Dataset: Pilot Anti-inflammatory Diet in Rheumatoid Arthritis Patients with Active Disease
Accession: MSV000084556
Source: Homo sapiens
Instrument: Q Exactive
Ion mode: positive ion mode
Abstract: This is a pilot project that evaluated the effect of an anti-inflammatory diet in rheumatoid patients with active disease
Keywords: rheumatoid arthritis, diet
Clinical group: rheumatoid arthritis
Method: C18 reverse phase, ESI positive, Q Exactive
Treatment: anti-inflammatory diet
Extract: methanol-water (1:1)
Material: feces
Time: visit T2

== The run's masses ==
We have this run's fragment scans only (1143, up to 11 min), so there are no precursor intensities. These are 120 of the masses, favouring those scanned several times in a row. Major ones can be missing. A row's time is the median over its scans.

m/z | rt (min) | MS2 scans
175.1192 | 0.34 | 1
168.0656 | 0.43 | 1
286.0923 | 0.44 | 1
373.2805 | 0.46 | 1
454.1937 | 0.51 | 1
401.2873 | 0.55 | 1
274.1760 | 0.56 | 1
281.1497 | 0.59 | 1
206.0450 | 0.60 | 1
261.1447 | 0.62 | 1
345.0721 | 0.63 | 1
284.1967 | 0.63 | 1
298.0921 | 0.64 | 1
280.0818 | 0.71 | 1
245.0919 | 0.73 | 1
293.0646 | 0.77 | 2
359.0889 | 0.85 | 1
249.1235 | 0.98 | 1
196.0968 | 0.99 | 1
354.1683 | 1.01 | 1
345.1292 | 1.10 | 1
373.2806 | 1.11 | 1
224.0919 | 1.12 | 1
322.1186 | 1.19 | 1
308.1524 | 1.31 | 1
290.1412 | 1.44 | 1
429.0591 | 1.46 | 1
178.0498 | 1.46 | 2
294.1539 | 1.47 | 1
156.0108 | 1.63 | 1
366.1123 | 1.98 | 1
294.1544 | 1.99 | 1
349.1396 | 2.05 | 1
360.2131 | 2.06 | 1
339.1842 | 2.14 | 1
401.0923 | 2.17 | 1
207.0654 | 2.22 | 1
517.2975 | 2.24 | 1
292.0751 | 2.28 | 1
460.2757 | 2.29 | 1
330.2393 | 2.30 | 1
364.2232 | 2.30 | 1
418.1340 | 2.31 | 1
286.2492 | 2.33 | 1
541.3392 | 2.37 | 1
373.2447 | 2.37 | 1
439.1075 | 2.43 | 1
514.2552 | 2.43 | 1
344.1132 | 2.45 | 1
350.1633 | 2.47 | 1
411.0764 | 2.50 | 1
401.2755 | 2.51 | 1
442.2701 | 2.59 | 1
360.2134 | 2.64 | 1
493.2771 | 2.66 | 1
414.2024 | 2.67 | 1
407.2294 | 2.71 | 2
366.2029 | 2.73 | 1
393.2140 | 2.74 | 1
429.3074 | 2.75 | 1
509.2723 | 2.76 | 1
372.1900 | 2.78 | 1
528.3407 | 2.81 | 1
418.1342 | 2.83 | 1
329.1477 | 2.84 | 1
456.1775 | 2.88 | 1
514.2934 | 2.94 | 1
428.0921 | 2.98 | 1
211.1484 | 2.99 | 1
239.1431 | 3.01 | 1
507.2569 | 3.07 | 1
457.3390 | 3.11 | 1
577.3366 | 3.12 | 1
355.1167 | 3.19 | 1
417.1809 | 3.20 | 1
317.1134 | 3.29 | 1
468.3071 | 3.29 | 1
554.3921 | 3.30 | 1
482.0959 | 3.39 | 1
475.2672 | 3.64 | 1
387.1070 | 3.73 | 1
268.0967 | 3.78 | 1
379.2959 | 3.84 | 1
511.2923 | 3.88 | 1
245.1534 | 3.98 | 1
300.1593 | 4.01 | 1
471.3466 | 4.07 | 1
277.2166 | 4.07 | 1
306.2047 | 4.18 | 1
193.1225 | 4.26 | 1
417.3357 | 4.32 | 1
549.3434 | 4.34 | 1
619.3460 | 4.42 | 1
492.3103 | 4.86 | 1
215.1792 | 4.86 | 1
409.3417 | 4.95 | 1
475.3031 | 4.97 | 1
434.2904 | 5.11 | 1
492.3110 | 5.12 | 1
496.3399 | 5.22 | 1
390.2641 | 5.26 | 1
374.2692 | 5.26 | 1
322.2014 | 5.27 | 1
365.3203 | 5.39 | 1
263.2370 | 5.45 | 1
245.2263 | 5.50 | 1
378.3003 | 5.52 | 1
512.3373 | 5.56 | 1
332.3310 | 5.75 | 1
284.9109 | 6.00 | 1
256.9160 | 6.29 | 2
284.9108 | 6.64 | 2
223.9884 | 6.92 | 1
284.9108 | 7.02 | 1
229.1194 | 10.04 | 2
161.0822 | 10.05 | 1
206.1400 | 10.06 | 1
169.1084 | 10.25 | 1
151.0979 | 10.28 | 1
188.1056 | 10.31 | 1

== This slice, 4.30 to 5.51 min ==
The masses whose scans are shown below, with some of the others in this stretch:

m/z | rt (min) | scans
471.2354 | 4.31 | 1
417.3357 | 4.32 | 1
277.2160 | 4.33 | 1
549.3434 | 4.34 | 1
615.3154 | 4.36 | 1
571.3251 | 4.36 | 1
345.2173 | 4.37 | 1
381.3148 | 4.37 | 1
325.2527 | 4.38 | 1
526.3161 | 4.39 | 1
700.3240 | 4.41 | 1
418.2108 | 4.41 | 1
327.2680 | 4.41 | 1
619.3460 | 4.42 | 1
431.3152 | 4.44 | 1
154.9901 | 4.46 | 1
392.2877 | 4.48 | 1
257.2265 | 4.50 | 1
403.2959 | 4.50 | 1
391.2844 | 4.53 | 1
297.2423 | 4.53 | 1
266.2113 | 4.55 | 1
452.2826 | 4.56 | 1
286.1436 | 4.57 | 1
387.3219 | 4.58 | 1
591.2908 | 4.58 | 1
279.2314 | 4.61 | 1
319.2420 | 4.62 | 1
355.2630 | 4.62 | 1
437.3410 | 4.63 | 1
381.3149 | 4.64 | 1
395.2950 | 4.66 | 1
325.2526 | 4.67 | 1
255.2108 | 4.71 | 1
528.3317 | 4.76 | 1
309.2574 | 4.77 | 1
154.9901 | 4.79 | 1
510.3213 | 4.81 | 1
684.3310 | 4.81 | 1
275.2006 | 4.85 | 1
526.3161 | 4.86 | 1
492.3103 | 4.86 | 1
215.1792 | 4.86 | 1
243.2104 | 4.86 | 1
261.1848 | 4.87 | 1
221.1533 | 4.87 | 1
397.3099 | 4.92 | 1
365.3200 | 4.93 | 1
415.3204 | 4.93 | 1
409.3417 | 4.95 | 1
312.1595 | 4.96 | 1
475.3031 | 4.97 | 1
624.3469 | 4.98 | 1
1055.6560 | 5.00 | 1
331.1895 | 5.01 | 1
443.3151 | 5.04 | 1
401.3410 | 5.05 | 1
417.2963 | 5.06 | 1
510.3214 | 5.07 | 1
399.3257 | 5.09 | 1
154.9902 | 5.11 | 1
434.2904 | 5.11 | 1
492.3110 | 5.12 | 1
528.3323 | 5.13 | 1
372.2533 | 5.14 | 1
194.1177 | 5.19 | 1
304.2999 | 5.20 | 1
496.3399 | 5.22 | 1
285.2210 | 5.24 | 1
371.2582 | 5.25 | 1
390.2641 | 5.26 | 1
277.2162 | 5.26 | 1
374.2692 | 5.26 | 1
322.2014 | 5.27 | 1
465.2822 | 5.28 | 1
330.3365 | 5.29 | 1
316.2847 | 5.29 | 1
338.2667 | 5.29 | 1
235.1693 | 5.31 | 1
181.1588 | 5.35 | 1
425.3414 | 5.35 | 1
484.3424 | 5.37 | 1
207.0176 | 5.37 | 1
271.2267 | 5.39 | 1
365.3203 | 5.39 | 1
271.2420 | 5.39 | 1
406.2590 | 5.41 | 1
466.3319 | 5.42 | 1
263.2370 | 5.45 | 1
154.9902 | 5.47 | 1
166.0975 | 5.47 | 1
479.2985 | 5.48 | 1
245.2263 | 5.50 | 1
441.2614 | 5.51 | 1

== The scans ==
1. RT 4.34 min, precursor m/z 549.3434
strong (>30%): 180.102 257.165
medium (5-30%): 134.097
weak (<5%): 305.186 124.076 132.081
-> By mass alone: 134.097 C9H12N+. Tentative formulas, best first: C32H45N4O4+, score 0.30.

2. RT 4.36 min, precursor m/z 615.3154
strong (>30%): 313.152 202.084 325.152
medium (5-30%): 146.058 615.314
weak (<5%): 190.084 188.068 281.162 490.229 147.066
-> Likely Urobilinogen, CCC1=C(C)C(Cc2[nH]c(Cc3[nH]c(CC4NC(=O)C(C)=C4CC)c(C)c3CCC(=O)O)c(CCC(=O)O)c2C)NC1=O (C33H44N4O6, [M+Na]+). Likely class: Tetrapyrroles and derivatives.
Candidates for C33H44N4O6 [M+Na]+, with the chance of each:
Urobilinogen, CCC1=C(C)C(Cc2[nH]c(Cc3[nH]c(CC4NC(=O)C(C)=C4CC)c(C)c3CCC(=O)O)c(CCC(=O)O)c2C)NC1=O: 0.74
CCC1=C(C)C(Cc2[nH]c(Cc3[nH]c(CC4NC(=O)C(CC)=C4C)c(C)c3CCC(=O)O)c(CCC(=O)O)c2C)NC1=O: 0.08
other: 0.18
Peak formulas, by exact mass:
m/z 146.058 C7H9NNaO+
m/z 188.068 C9H11NNaO2+
m/z 190.084 C9H13NNaO2+
m/z 202.084 C10H13NNaO2+
m/z 615.314 C33H44N4NaO6+ (precursor)

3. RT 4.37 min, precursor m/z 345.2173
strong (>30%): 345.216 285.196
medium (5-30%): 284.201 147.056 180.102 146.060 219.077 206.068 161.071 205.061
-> Likely formula C20H28N2O3 ([M+H]+, ion C20H29N2O3+).
Peak formulas, by exact mass:
m/z 146.060 C9H8NO+
m/z 147.056 C8H7N2O+
m/z 161.071 C9H9N2O+
m/z 180.102 C10H14NO2+
m/z 205.061 C10H9N2O3+
m/z 219.077 C11H11N2O3+
m/z 284.201 C19H26NO+ (CH3NO2 lost)
m/z 285.196 C18H25N2O+ (C2H4O2 lost)
m/z 345.216 C20H29N2O3+ (precursor)

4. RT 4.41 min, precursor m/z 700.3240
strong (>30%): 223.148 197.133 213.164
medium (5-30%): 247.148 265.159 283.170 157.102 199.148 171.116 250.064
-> By mass alone: 157.102 C12H13+.

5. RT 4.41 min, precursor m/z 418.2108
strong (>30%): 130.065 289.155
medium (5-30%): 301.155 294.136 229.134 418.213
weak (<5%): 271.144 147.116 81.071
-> Likely formula C25H27N3O3 ([M+H]+, ion C25H28N3O3+).
Peak formulas, by exact mass:
m/z 130.065 C9H8N+
m/z 229.134 C14H17N2O+
m/z 271.144 C16H19N2O2+
m/z 289.155 C16H21N2O3+
m/z 294.136 C18H18N2O2+•
m/z 301.155 C17H21N2O3+
m/z 418.213 C25H28N3O3+ (precursor)

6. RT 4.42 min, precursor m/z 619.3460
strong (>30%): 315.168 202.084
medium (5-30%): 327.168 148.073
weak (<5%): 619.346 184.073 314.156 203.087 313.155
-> Likely Stercobilinogen, CCC1C(=O)NC(Cc2[nH]c(Cc3[nH]c(CC4NC(=O)C(C)C4CC)c(C)c3CCC(=O)O)c(CCC(=O)O)c2C)C1C (C33H48N4O6, [M+Na]+).
Candidates for C33H48N4O6 [M+Na]+, with the chance of each:
Stercobilinogen, CCC1C(=O)NC(Cc2[nH]c(Cc3[nH]c(CC4NC(=O)C(C)C4CC)c(C)c3CCC(=O)O)c(CCC(=O)O)c2C)C1C: 0.77
other: 0.23
Peak formulas, by exact mass:
m/z 148.073 C7H11NNaO+
m/z 202.084 C10H13NNaO2+
m/z 619.346 C33H48N4NaO6+ (precursor)

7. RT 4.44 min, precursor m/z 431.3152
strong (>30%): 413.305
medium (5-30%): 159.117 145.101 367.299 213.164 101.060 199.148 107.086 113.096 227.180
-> Ion formula C27H43O4+; adduct and structure open. Likely class: Steroids and steroid derivatives.
Peak formulas, by exact mass:
m/z 101.060 C5H9O2+
m/z 107.086 C8H11+
m/z 113.096 C7H13O+
m/z 145.101 C11H13+
m/z 159.117 C12H15+
m/z 199.148 C15H19+
m/z 213.164 C16H21+
m/z 227.180 C17H23+
m/z 367.299 C26H39O+ (CH2O2 + H2O lost)
m/z 413.305 C27H41O3+ (H2O lost)

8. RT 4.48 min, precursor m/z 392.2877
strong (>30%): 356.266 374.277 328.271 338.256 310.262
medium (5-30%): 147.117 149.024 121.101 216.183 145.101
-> Ion formula C24H39O4+; adduct and structure open. The selected precursor is its M+1 isotope peak.

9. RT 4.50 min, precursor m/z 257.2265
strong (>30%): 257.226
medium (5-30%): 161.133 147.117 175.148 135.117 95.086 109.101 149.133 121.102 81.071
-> Ion formula C19H29+; adduct and structure open. Likely class: Steroids and steroid derivatives.
Candidates, with the chance of each:
Androstane-3,17-diol, CC12CCC3C(CCC4CC(O)CCC43C)C1CCC2O as [M+H-2H2O]+: 0.12
CC12CCCC1C1CC=C3CC(O)CCC3(C)C1CC2 as [M+H-H2O]+: 0.09
CC12CCCC=C1CCC1C2CCC2(C)C(O)CCC12 as [M+H-H2O]+: 0.09
other: 0.70
Peak formulas, by exact mass:
m/z 81.071 C6H9+
m/z 95.086 C7H11+
m/z 109.101 C8H13+
m/z 121.102 C9H13+
m/z 135.117 C10H15+
m/z 147.117 C11H15+
m/z 149.133 C11H17+
m/z 161.133 C12H17+ (C7H12 lost)
m/z 175.148 C13H19+ (C6H10 lost)
m/z 257.226 C19H29+ (precursor)

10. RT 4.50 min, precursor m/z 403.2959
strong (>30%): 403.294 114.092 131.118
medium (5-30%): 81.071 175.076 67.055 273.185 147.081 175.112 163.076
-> Tentative formulas, best first: C24H39N2O3+, score 0.67. If right, neutral C24H38N2O3, [M+H]+. Under C24H39N2O3+: fragments: 273.185 C18H25O2+, 175.112 C12H15O+, 175.076 C11H11O2+, 163.076 C10H11O2+, 147.081 C10H11O+, 131.118 C6H15N2O+, 114.092 C6H12NO+, 81.071 C6H9+, 67.055 C5H7+.

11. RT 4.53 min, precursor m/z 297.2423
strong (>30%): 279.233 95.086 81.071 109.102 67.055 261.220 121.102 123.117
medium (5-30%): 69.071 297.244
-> Tentatively the lipid FA 18:1;O2 (C18H34O4, [M+H-H2O]+).
Peak formulas, by exact mass:
m/z 67.055 C5H7+
m/z 69.071 C5H9+
m/z 81.071 C6H9+
m/z 95.086 C7H11+
m/z 109.102 C8H13+
m/z 121.102 C9H13+
m/z 123.117 C9H15+
m/z 279.233 C18H31O2+ (H2O lost)
m/z 297.244 C18H33O3+ (precursor)

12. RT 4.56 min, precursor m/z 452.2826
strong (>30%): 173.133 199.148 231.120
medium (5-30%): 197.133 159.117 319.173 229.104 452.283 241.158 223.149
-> Tentative formulas, best first: C25H42NO4S+, score 0.84. Under C25H42NO4S+: assigned product ions: 319.173 C19H27O2S+, 231.120 C15H19S+, 229.104 C15H17S+, 223.149 C17H19+, 199.148 C15H19+, 197.133 C15H17+, 173.133 C13H17+, 159.117 C12H15+.

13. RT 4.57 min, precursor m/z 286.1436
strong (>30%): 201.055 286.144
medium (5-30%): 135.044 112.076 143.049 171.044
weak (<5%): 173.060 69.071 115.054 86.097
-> Putatively Piperine (C17H19NO3, [M+H]+): O=C(C=CC=Cc1ccc2c(c1)OCO2)N1CCCCC1. Belongs to Alkaloids and derivatives.
Peak formulas, by exact mass:
m/z 86.097 C5H12N+
m/z 112.076 C6H10NO+
m/z 115.054 C9H7+
m/z 135.044 C8H7O2+
m/z 143.049 C10H7O+
m/z 171.044 C11H7O2+
m/z 173.060 C11H9O2+
m/z 201.055 C12H9O3+ (C5H11N lost)
m/z 286.144 C17H20NO3+ (precursor)

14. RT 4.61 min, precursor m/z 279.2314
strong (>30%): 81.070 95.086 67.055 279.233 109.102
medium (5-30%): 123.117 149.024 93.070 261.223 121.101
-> Comes out with scan 11, and together they fit one molecule, C18H34O4, as [M+H-H2O]+ there and [M+H-2H2O]+ here. So this ion is probably C18H31O2+.
Peak formulas, by exact mass:
m/z 67.055 C5H7+
m/z 81.070 C6H9+
m/z 93.070 C7H9+
m/z 95.086 C7H11+
m/z 109.102 C8H13+
m/z 121.101 C9H13+
m/z 123.117 C9H15+
m/z 261.223 C18H29O+ (H2O lost)
m/z 279.233 C18H31O2+ (precursor)

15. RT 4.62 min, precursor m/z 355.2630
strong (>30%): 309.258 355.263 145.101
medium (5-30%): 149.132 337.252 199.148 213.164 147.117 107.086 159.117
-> Ion formula C24H35O2+; adduct and structure open. Likely class: Steroids and steroid derivatives.
Peak formulas, by exact mass:
m/z 107.086 C8H11+
m/z 145.101 C11H13+
m/z 147.117 C11H15+
m/z 149.132 C11H17+
m/z 159.117 C12H15+
m/z 199.148 C15H19+
m/z 213.164 C16H21+
m/z 309.258 C23H33+ (CH2O2 lost)
m/z 337.252 C24H33O+ (H2O lost)
m/z 355.263 C24H35O2+ (precursor)

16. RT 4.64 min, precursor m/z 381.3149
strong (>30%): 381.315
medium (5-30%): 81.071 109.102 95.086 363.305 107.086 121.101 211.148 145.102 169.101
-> Ion formula C27H41O+; adduct and structure open. Likely class: Steroids and steroid derivatives.
Candidates, with the chance of each:
C=C(C)CC=CC(C)C1CCC2C3=CC=C4CC(O)CCC4(C)C3CCC21C as [M+H]+: 0.06
CC(CCCC(C)(C)O)C1CCC2C3=CC=C4CC(O)CC(O)C4(C)C3CCC21C as [M+H-2H2O]+: 0.06
CC(C=CC1CC1C)C1CCC2C3=CC=C4CC(O)CCC4(C)C3CCC21C as [M+H]+: 0.04
other: 0.84
Peak formulas, by exact mass:
m/z 81.071 C6H9+
m/z 95.086 C7H11+
m/z 107.086 C8H11+
m/z 109.102 C8H13+
m/z 121.101 C9H13+
m/z 145.102 C11H13+
m/z 169.101 C13H13+
m/z 211.148 C16H19+
m/z 363.305 C27H39+ (H2O lost)
m/z 381.315 C27H41O+ (precursor)

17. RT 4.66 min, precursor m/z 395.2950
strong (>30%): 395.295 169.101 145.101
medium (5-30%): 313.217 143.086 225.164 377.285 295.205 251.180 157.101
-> Ion formula C27H39O2+; adduct and structure open. Likely class: Steroids and steroid derivatives.
Peak formulas, by exact mass:
m/z 143.086 C11H11+
m/z 145.101 C11H13+
m/z 157.101 C12H13+
m/z 169.101 C13H13+
m/z 225.164 C17H21+
m/z 251.180 C19H23+
m/z 295.205 C21H27O+
m/z 313.217 C21H29O2+ (C6H10 lost)
m/z 377.285 C27H37O+ (H2O lost)
m/z 395.295 C27H39O2+ (precursor)

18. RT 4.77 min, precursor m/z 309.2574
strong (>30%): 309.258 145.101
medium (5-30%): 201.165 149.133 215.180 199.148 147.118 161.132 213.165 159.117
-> Ion formula C23H33+; adduct and structure open. May be an in-source fragment.
Peak formulas, by exact mass:
m/z 145.101 C11H13+
m/z 147.118 C11H15+
m/z 149.133 C11H17+
m/z 159.117 C12H15+
m/z 161.132 C12H17+
m/z 199.148 C15H19+
m/z 201.165 C15H21+
m/z 213.165 C16H21+ (C7H12 lost)
m/z 215.180 C16H23+ (C7H10 lost)
m/z 309.258 C23H33+ (precursor)

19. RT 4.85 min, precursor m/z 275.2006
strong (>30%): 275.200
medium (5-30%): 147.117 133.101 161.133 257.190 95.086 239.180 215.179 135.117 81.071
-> Ion formula C18H27O2+; adduct and structure open.
Peak formulas, by exact mass:
m/z 81.071 C6H9+
m/z 95.086 C7H11+
m/z 133.101 C10H13+
m/z 135.117 C10H15+
m/z 147.117 C11H15+
m/z 161.133 C12H17+
m/z 215.179 C16H23+ (C2H4O2 lost)
m/z 239.180 C18H23+ (2 H2O lost)
m/z 257.190 C18H25O+ (H2O lost)
m/z 275.200 C18H27O2+ (precursor)

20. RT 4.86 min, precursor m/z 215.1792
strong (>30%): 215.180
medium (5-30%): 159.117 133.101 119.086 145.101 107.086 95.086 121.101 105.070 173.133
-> Ion formula C16H23+; adduct and structure open. May be an in-source fragment.
Peak formulas, by exact mass:
m/z 95.086 C7H11+
m/z 105.070 C8H9+
m/z 107.086 C8H11+
m/z 119.086 C9H11+ (C7H12 lost)
m/z 121.101 C9H13+ (C7H10 lost)
m/z 133.101 C10H13+ (C6H10 lost)
m/z 145.101 C11H13+ (C5H10 lost)
m/z 159.117 C12H15+ (C4H8 lost)
m/z 173.133 C13H17+ (C3H6 lost)
m/z 215.180 C16H23+ (precursor)

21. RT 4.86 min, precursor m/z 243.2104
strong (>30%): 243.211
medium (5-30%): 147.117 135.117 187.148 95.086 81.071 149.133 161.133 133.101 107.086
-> Ion formula C18H27+; adduct and structure open.
Peak formulas, by exact mass:
m/z 81.071 C6H9+
m/z 95.086 C7H11+
m/z 107.086 C8H11+
m/z 133.101 C10H13+
m/z 135.117 C10H15+
m/z 147.117 C11H15+ (C7H12 lost)
m/z 149.133 C11H17+ (C7H10 lost)
m/z 161.133 C12H17+ (C6H10 lost)
m/z 187.148 C14H19+ (C4H8 lost)
m/z 243.211 C18H27+ (precursor)

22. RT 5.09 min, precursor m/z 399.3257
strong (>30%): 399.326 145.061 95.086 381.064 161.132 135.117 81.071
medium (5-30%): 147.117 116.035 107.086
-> Ion formula C27H43O2+; adduct and structure open. Likely class: Steroids and steroid derivatives.
Candidates, with the chance of each:
3beta,7beta-Dihydroxy-5beta-cholestan-26-oic acid, CC(CCCC(C)C1CCC2C3C(O)CC4CC(O)CCC4(C)C3CCC12C)C(=O)O as [M+H-2H2O]+: 0.11
3-hydroxy-5-cholestenoic acid, CC(CCCC(C)C1CCC2C3CC=C4CC(O)CCC4(C)C3CCC12C)C(=O)O as [M+H-H2O]+: 0.10
other: 0.79
Peak formulas, by exact mass:
m/z 81.071 C6H9+
m/z 95.086 C7H11+
m/z 107.086 C8H11+
m/z 135.117 C10H15+
m/z 147.117 C11H15+
m/z 161.132 C12H17+
m/z 399.326 C27H43O2+ (precursor)

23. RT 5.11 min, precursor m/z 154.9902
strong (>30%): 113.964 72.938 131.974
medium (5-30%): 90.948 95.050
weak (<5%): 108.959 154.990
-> Reads as inorganic or metal-containing ion.

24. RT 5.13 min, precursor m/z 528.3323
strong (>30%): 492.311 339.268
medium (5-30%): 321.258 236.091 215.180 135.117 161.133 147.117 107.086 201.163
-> Likely formula C31H45NO6 ([M+H]+, ion C31H46NO6+). Likely class: Steroids and steroid derivatives.
Candidates for C31H45NO6 [M+H]+, with the chance of each:
CC(CCC(=O)Nc1ccc(O)c(C(=O)O)c1)C1CCC2C3CCC4CC(O)CCC4(C)C3CC(O)C12C (in silico): 0.15
CC(CCC(=O)Nc1ccc(O)c(C(=O)O)c1)C1CCC2C3C(O)CC4CC(O)CCC4(C)C3CCC12C: 0.06
other: 0.79
Peak formulas, by exact mass:
m/z 107.086 C8H11+
m/z 135.117 C10H15+
m/z 147.117 C11H15+
m/z 161.133 C12H17+
m/z 201.163 C15H21+
m/z 215.180 C16H23+
m/z 236.091 C12H14NO4+
m/z 321.258 C24H33+
m/z 339.268 C24H35O+
m/z 492.311 C31H42NO4+ (2 H2O lost)

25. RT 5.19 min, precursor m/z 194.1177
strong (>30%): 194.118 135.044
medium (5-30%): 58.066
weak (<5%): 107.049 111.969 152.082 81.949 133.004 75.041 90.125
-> Tentatively (4-carboxyphenyl)methyl-trimethylazanium, C[N+](C)(C)Cc1ccc(C(=O)O)cc1 (C11H16NO2, [M]+).
Candidates for C11H16NO2 [M]+, with the chance of each:
(4-carboxyphenyl)methyl-trimethylazanium, C[N+](C)(C)Cc1ccc(C(=O)O)cc1: 0.58
(3-carboxyphenyl)methyl-trimethylazanium, C[N+](C)(C)Cc1cccc(C(=O)O)c1: 0.06
other: 0.36
Peak formulas, by exact mass:
m/z 58.066 C3H8N+
m/z 135.044 C8H7O2+ (C3H9N lost)
m/z 194.118 C11H16NO2+ (precursor)

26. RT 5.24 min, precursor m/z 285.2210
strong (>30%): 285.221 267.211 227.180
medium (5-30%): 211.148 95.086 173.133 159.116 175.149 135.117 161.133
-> Ion formula C20H29O+; adduct and structure open.
Peak formulas, by exact mass:
m/z 95.086 C7H11+
m/z 135.117 C10H15+
m/z 159.116 C12H15+
m/z 161.133 C12H17+
m/z 173.133 C13H17+
m/z 175.149 C13H19+
m/z 211.148 C16H19+ (C4H10O lost)
m/z 227.180 C17H23+ (C3H6O lost)
m/z 267.211 C20H27+ (H2O lost)
m/z 285.221 C20H29O+ (precursor)

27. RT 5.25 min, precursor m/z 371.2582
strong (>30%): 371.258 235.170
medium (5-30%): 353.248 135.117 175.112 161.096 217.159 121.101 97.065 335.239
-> Likely 3-oxochola-4,6-dien-24-oate, CC(CCC(=O)O)C1CCC2C3C=CC4=CC(=O)CCC4(C)C3CCC12C (C24H34O3, [M+H]+). Likely class: Steroids and steroid derivatives.
Candidates for C24H34O3 [M+H]+, with the chance of each:
3-oxochola-4,6-dien-24-oate, CC(CCC(=O)O)C1CCC2C3C=CC4=CC(=O)CCC4(C)C3CCC12C: 0.81
other: 0.19
Peak formulas, by exact mass:
m/z 97.065 C6H9O+
m/z 121.101 C9H13+
m/z 135.117 C10H15+
m/z 161.096 C11H13O+
m/z 175.112 C12H15O+
m/z 217.159 C15H21O+
m/z 235.170 C15H23O2+
m/z 335.239 C24H31O+ (2 H2O lost)
m/z 353.248 C24H33O2+ (H2O lost)
m/z 371.258 C24H35O3+ (precursor)

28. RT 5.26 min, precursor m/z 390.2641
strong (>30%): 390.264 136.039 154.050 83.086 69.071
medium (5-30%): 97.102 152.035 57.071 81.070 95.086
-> Likely formula C23H35NO4 ([M+H]+, ion C23H36NO4+). Likely class: Benzene and substituted derivatives.
Peak formulas, by exact mass:
m/z 57.071 C4H9+
m/z 69.071 C5H9+
m/z 81.070 C6H9+
m/z 83.086 C6H11+
m/z 95.086 C7H11+
m/z 97.102 C7H13+
m/z 136.039 C7H6NO2+
m/z 152.035 C7H6NO3+
m/z 154.050 C7H8NO3+
m/z 390.264 C23H36NO4+ (precursor)

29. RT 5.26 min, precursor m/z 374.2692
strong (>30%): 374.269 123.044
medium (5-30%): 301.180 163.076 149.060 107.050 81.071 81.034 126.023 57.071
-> Ion formula C23H36NO3+; adduct and structure open. Likely class: Phenols.
Peak formulas, by exact mass:
m/z 57.071 C4H9+
m/z 81.034 C5H5O+
m/z 81.071 C6H9+
m/z 107.050 C7H7O+
m/z 123.044 C7H7O2+
m/z 149.060 C9H9O2+
m/z 163.076 C10H11O2+
m/z 301.180 C19H25O3+ (C4H11N lost)
m/z 374.269 C23H36NO3+ (precursor)

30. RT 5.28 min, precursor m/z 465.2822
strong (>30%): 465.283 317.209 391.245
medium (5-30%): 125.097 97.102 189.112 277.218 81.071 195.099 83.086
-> By mass alone: 125.097 C8H13O+, 97.102 C7H13+, 83.086 C6H11+, 81.071 C6H9+. Tentative formulas, best first: C24H42NaO7+, score 0.23.

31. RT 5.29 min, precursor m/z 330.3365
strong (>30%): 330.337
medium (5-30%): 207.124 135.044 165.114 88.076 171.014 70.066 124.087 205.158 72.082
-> Ion formula probably C20H44NO2+.

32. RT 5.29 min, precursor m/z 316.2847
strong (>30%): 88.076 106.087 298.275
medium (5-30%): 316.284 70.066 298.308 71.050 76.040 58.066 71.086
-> Likely formula C18H37NO3 ([M+H]+, ion C18H38NO3+). Likely class: Fatty Acyls.
Candidates for C18H37NO3 [M+H]+, with the chance of each:
CCCCCCCCCCCCCC(=O)NC(CO)C(C)O (in silico): 0.19
other: 0.81
Peak formulas, by exact mass:
m/z 58.066 C3H8N+
m/z 70.066 C4H8N+
m/z 71.050 C4H7O+
m/z 71.086 C5H11+
m/z 76.040 C2H6NO2+
m/z 88.076 C4H10NO+
m/z 106.087 C4H12NO2+
m/z 298.275 C18H36NO2+ (H2O lost)
m/z 316.284 C18H38NO3+ (precursor)

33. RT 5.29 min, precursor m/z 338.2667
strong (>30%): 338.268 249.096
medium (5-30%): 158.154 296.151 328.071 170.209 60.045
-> Comes out with scan 32, and the two masses fit one molecule, C18H37NO3, as [M+H]+ there and [M+Na]+ here. That would make the ion C18H37NNaO3+.

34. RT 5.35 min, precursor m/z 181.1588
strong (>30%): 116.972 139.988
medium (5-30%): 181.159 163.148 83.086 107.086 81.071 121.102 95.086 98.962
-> Ion formula C12H21O+; adduct and structure open. Some main peaks are unassigned, so the spectrum may be mixed.

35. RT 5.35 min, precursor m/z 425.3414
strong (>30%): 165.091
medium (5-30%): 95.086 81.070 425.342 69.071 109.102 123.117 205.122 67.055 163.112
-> Ion formula C29H45O2+; adduct and structure open. Likely class: Prenol lipids.
Peak formulas, by exact mass:
m/z 67.055 C5H7+
m/z 69.071 C5H9+
m/z 81.070 C6H9+
m/z 95.086 C7H11+
m/z 109.102 C8H13+
m/z 123.117 C9H15+
m/z 163.112 C11H15O+
m/z 165.091 C10H13O2+
m/z 205.122 C13H17O2+
m/z 425.342 C29H45O2+ (precursor)

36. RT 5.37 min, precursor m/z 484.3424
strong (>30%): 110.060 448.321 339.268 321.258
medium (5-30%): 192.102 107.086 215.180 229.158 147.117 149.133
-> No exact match. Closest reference: Phe-HDCA, CC(CCC(=O)NC(Cc1ccccc1)C(=O)O)C1CCC2C3CC(O)C4CC(O)CCC4(C)C3CCC12C ([M+H]+ 540.3684), shifted by -56.0262 (-C3H4O). That gives C30H45NO4 ([M+H]+). The link is tentative.
Peak formulas, by exact mass:
m/z 107.086 C8H11+
m/z 110.060 C6H8NO+
m/z 147.117 C11H15+
m/z 149.133 C11H17+
m/z 192.102 C11H14NO2+
m/z 215.180 C16H23+
m/z 229.158 C16H21O+
m/z 321.258 C24H33+
m/z 339.268 C24H35O+
m/z 448.321 C30H42NO2+ (2 H2O lost)

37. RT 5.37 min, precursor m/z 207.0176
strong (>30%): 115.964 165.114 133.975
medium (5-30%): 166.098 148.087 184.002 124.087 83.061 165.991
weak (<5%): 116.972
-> By mass alone: 83.061 C4H7N2+.

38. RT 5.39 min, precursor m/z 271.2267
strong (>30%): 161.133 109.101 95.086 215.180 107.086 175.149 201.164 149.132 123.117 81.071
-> Ion formula C16H31O3+; adduct and structure open.
Peak formulas, by exact mass:
m/z 81.071 C6H9+
m/z 95.086 C7H11+
m/z 107.086 C8H11+
m/z 109.101 C8H13+
m/z 123.117 C9H15+
m/z 149.132 C11H17+
m/z 175.149 C13H19+
m/z 201.164 C15H21+

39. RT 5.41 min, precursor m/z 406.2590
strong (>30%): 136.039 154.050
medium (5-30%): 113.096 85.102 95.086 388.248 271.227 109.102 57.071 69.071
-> Likely formula C23H35NO5 ([M+H]+, ion C23H36NO5+). Likely class: Benzene and substituted derivatives.
Peak formulas, by exact mass:
m/z 57.071 C4H9+
m/z 69.071 C5H9+
m/z 85.102 C6H13+
m/z 95.086 C7H11+
m/z 109.102 C8H13+
m/z 113.096 C7H13O+
m/z 136.039 C7H6NO2+
m/z 154.050 C7H8NO3+
m/z 271.227 C16H31O3+
m/z 388.248 C23H34NO4+ (H2O lost)

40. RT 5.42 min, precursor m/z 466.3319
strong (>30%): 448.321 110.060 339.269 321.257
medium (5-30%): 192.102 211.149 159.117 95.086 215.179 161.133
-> Appears at about the same time as scan 36, and together they fit one molecule, C30H45NO4, as [M+H]+ there and [M+H-H2O]+ here. The ion is then C30H44NO3+.
Peak formulas, by exact mass:
m/z 110.060 C6H8NO+
m/z 159.117 C12H15+
m/z 161.133 C12H17+
m/z 192.102 C11H14NO2+
m/z 211.149 C16H19+
m/z 215.179 C16H23+
m/z 321.257 C24H33+
m/z 339.269 C24H35O+
m/z 448.321 C30H42NO2+ (H2O lost)

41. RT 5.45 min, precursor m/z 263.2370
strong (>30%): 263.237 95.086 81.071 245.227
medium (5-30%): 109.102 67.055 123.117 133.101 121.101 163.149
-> Ion formula C18H31O+; adduct and structure open. Likely class: Fatty Acyls.
Peak formulas, by exact mass:
m/z 67.055 C5H7+
m/z 81.071 C6H9+
m/z 95.086 C7H11+
m/z 109.102 C8H13+
m/z 121.101 C9H13+
m/z 123.117 C9H15+
m/z 133.101 C10H13+
m/z 163.149 C12H19+
m/z 245.227 C18H29+ (H2O lost)
m/z 263.237 C18H31O+ (precursor)

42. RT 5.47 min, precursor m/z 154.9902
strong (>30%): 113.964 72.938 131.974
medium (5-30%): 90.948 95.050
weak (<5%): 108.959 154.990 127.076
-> Reads as inorganic or metal-containing ion.

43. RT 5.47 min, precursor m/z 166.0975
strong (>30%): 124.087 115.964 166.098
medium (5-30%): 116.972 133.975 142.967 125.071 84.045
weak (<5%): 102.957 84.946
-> Ion formula C8H12N3O+; adduct and structure open. This scan alone may not settle the call.

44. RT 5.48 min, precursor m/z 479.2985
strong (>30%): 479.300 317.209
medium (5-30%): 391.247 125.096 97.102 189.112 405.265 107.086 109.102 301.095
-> By mass alone: 125.096 C8H13O+, 109.102 C8H13+, 107.086 C8H11+, 97.102 C7H13+. Tentative formulas, best first: C25H44NaO7+, score 0.38.

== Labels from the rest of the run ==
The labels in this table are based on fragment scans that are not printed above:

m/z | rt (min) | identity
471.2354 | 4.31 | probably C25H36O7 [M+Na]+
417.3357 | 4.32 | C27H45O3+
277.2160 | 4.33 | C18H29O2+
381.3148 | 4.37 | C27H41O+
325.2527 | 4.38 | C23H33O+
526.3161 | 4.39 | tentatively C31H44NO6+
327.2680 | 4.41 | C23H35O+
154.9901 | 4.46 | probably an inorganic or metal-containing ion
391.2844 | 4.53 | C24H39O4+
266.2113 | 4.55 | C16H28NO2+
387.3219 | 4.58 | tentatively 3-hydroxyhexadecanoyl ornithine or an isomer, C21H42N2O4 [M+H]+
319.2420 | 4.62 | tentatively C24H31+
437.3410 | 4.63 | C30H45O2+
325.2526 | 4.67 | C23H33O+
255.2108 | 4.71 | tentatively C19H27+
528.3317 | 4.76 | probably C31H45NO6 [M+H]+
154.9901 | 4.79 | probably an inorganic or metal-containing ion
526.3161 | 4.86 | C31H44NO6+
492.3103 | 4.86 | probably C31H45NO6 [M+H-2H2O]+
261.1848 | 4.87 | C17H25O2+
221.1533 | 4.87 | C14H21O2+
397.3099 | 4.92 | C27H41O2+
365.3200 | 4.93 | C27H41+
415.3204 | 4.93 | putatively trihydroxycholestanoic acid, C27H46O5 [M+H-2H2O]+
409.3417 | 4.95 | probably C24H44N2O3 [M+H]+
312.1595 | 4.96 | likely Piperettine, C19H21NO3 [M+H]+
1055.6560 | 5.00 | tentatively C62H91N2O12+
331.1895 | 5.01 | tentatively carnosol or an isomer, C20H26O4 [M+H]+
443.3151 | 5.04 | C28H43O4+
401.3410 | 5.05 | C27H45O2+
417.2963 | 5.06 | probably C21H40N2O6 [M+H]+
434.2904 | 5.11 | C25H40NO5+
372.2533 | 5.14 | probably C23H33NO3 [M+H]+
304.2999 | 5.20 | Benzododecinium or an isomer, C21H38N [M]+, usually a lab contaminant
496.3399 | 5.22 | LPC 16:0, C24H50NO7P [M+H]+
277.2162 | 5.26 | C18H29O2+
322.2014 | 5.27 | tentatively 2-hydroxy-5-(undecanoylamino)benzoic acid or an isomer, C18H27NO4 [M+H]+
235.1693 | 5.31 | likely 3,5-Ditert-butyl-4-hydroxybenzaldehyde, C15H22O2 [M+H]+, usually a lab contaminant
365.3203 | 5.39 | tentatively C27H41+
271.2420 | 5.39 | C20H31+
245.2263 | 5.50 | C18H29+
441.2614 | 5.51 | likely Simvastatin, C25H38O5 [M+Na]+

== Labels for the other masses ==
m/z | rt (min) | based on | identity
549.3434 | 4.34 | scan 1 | not assigned
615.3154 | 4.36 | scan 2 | likely Urobilinogen, C33H44N4O6 [M+Na]+
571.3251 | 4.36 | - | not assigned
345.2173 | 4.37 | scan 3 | probably C20H28N2O3 [M+H]+
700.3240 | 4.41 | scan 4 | not assigned
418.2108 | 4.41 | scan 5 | probably C25H27N3O3 [M+H]+
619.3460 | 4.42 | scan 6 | likely Stercobilinogen, C33H48N4O6 [M+Na]+
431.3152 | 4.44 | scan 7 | C27H43O4+
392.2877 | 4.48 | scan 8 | perhaps an isotope peak of C24H39O4+
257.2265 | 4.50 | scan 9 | C19H29+
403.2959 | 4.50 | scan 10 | not assigned
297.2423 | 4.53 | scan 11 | tentatively FA 18:1;O2, C18H34O4 [M+H-H2O]+
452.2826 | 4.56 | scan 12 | not assigned
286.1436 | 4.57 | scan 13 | putatively Piperine, C17H19NO3 [M+H]+
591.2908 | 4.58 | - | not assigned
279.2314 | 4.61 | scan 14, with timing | probably [M+H-2H2O]+ of the molecule that gives 297.2423 (tentatively FA 18:1;O2)
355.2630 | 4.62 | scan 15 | C24H35O2+
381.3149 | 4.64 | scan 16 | C27H41O+
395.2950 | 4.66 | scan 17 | C27H39O2+
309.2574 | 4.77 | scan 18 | probably C23H33+
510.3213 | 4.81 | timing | probably [M+H-H2O]+ of the molecule that gives 528.3317 (C31H45NO6)
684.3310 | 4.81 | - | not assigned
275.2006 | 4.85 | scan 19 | C18H27O2+
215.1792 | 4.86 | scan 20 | C16H23+
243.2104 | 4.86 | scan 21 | C18H27+
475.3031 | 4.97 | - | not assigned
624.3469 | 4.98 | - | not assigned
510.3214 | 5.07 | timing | probably [M+H-H2O]+ of the molecule that gives 528.3323 (C31H45NO6)
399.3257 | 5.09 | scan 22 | C27H43O2+
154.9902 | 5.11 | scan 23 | probably an inorganic or metal-containing ion
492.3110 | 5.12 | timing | probably [M+H-2H2O]+ of the molecule that gives 528.3323 (C31H45NO6)
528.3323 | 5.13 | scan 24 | probably C31H45NO6 [M+H]+
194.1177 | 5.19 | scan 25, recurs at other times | tentatively (4-carboxyphenyl)methyl-trimethylazanium, C11H16NO2 [M]+, usually a lab contaminant (perhaps background, or a peak's tail)
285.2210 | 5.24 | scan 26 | C20H29O+
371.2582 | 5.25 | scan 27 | likely 3-oxochola-4,6-dien-24-oate, C24H34O3 [M+H]+
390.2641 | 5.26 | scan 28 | probably C23H35NO4 [M+H]+
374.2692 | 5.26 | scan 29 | C23H36NO3+
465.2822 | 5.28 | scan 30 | not assigned
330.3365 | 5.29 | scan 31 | tentatively C20H44NO2+
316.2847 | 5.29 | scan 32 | probably C18H37NO3 [M+H]+
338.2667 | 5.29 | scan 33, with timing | probably [M+Na]+ of the molecule that gives 316.2847 (C18H37NO3)
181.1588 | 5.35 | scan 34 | probably C12H21O+ (the spectrum may be mixed)
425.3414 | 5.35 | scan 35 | C29H45O2+
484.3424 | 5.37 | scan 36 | probably C30H45NO4 [M+H]+
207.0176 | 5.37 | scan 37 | not assigned
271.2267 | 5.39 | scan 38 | C16H31O3+
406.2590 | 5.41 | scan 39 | probably C23H35NO5 [M+H]+
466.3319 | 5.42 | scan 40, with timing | probably [M+H-H2O]+ of the molecule that gives 484.3424 (C30H45NO4)
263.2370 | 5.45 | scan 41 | C18H31O+
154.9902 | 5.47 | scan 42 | probably an inorganic or metal-containing ion
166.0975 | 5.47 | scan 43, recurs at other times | probably C8H12N3O+ (perhaps background, or a peak's tail)
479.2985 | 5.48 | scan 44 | not assigned

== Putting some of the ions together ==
- At 4.53 min, 2 masses probably come from one molecule, tentatively FA 18:1;O2 (C18H34O4): 297.2423 [M+H-H2O]+ and 279.2314 [M+H-2H2O]+.
- At 4.76 min, 2 masses probably come from one molecule, C31H45NO6: 528.3317 [M+H]+ and 510.3213 [M+H-H2O]+.
- At 5.13 min, 3 masses probably come from one molecule, C31H45NO6: 528.3323 [M+H]+, 510.3214 [M+H-H2O]+ and 492.3110 [M+H-2H2O]+.
- At 5.29 min, 2 masses probably come from one molecule, C18H37NO3: 316.2847 [M+H]+ and 338.2667 [M+Na]+.
- At 5.37 min, 2 masses probably come from one molecule, C30H45NO4: 484.3424 [M+H]+ and 466.3319 [M+H-H2O]+.